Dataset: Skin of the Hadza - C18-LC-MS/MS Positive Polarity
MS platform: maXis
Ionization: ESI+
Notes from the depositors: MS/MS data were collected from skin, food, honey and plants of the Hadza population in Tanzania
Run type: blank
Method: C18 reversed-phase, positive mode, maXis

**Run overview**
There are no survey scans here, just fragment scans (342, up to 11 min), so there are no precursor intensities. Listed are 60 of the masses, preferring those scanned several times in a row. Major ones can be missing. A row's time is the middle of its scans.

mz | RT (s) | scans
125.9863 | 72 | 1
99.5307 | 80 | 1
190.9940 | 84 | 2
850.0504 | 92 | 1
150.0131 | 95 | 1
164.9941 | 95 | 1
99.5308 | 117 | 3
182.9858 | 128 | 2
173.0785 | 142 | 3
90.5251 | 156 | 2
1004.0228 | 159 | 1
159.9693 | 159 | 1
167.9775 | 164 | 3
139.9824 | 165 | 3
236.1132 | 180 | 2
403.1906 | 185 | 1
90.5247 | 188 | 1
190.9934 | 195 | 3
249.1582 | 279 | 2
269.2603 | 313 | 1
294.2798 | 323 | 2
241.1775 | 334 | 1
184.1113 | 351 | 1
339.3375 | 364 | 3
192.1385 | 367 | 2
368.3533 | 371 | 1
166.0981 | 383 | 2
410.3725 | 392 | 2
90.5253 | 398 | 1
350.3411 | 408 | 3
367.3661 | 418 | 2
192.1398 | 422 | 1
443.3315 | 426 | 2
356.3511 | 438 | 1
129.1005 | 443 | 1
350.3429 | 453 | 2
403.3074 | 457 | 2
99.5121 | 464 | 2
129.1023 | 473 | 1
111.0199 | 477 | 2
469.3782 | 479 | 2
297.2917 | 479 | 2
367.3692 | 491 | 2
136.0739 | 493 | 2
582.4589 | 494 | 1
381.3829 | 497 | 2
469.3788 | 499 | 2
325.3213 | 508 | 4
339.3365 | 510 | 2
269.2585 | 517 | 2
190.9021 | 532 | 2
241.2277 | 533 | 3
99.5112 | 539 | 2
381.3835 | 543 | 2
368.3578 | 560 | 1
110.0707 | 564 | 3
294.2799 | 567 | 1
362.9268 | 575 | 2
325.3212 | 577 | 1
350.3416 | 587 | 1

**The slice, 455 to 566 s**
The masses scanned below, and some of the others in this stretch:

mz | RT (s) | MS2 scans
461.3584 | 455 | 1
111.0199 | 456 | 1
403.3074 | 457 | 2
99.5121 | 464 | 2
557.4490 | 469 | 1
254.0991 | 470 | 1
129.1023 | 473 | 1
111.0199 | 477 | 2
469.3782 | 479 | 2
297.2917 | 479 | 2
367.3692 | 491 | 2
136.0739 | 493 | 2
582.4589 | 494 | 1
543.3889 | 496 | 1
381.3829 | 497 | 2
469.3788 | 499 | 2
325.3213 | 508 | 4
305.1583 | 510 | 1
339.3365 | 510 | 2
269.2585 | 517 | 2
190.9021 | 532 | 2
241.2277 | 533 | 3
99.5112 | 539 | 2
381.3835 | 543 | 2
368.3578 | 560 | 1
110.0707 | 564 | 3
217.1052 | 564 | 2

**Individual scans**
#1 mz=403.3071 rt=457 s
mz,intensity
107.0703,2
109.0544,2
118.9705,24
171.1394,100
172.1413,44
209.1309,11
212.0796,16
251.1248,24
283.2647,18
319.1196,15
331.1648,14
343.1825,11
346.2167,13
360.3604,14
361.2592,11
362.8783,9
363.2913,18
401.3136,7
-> [M+H]+ of C22H42O6; a weak lead is Triethylene glycol bis(2-ethylhexanoate), CCCCC(CC)C(=O)OCCOCCOCCOC(=O)C(CC)CCCC or something close to it. Some main peaks are unassigned, so the spectrum may be mixed.

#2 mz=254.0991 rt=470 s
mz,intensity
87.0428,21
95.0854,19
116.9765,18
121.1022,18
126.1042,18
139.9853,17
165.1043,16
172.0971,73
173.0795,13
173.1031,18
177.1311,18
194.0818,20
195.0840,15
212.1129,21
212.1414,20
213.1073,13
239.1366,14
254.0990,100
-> Best ion formula, uncertain: C10H17NNaO5+. This scan alone may not settle the call.

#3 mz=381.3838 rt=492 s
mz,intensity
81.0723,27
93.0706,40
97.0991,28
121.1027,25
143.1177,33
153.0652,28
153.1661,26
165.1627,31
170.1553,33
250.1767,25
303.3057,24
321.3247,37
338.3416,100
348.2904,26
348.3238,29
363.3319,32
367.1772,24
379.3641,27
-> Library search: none. Ranked ion formulas (unconfirmed): C24H49N2O+ 0.21. Fragments with one fitting formula: 121.1027 C9H13+, 93.0706 C7H9+.

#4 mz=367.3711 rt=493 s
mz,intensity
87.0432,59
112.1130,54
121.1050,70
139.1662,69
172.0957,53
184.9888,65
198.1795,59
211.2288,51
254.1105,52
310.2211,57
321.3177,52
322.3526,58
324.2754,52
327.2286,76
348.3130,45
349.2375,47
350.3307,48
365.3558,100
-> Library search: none. Formula: undetermined. Fragments with one fitting formula: 112.1130 C7H14N+, 87.0432 C4H7O2+.

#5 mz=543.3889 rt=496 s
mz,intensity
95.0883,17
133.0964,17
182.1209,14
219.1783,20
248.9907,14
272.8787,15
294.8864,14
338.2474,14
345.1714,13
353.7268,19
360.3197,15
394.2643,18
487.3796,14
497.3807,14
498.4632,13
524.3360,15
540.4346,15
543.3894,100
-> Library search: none. Formula: undetermined. Losses from the precursor: CH2O2 to 497.3807. Fragments with one fitting formula: 133.0964 C5H13N2O2+.

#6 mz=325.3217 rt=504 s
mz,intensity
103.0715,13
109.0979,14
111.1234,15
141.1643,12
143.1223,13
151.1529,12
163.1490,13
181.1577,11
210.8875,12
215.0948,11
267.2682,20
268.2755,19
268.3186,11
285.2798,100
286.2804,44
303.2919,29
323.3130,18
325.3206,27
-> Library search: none. Formula: undetermined. Fragments with one fitting formula: 141.1643 C10H21+.

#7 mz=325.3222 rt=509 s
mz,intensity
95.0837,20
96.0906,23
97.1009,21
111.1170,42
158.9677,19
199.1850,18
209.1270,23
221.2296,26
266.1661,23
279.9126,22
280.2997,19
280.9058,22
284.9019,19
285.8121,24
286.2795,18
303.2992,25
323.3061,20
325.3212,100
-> Best ion formula, uncertain: C20H41N2O+. Some main peaks are unassigned, so the spectrum may be mixed.

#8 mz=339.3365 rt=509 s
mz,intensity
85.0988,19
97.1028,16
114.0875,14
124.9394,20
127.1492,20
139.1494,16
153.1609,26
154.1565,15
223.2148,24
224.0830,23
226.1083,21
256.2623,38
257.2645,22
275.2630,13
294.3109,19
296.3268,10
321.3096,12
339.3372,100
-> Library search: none. Formula: undetermined. Fragments with one fitting formula: 139.1494 C10H19+, 127.1492 C9H19+, 97.1028 C7H13+.

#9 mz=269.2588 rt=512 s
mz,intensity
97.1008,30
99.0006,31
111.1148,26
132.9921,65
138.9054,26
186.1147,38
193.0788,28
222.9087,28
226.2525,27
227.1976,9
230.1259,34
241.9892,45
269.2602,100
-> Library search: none. Formula: undetermined. Losses from the precursor: HNCO to 226.2525. Fragments with one fitting formula: 97.1008 C7H13+.

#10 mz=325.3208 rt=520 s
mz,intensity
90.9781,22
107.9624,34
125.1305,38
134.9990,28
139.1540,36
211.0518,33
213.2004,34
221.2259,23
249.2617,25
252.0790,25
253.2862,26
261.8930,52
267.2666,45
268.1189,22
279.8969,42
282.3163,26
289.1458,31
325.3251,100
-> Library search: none. Formula: undetermined. Losses from the precursor: HNCO to 282.3163.

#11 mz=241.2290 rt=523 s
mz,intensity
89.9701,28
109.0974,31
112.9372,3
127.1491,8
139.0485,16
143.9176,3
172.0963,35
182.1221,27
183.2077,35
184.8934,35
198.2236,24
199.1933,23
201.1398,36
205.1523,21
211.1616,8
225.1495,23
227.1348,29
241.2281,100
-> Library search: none. Formula: undetermined. Losses from the precursor: HNCO to 198.2236. Fragments with one fitting formula: 127.1491 C9H19+.

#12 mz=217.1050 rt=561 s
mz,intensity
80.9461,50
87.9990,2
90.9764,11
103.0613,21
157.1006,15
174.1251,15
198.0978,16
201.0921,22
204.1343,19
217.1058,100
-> Reads as inorganic or metal-containing ion. This scan alone may not settle the call.

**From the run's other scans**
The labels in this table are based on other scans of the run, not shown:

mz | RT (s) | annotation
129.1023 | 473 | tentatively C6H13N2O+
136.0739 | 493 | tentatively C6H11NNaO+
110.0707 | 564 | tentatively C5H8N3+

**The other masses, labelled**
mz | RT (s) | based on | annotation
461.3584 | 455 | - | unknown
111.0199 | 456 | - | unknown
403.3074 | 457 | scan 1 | tentatively Triethylene glycol bis(2-ethylhexanoate) or an isomer, C22H42O6 [M+H]+ (the spectrum may be mixed), usually a lab contaminant
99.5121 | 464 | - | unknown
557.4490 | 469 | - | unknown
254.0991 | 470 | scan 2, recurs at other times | tentatively C10H17NNaO5+ (perhaps background, or a peak's tail)
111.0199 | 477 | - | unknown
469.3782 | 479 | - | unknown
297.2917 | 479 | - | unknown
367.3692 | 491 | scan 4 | unknown
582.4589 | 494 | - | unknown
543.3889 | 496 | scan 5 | unknown
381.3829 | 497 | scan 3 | unknown
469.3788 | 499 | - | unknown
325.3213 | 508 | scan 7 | tentatively C20H41N2O+ (the spectrum may be mixed)
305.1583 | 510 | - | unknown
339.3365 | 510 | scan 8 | unknown
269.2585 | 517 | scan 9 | unknown
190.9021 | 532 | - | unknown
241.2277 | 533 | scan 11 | unknown
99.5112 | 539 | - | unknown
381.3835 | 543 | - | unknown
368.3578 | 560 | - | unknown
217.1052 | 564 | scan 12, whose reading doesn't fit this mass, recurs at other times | unknown (perhaps background, or a peak's tail)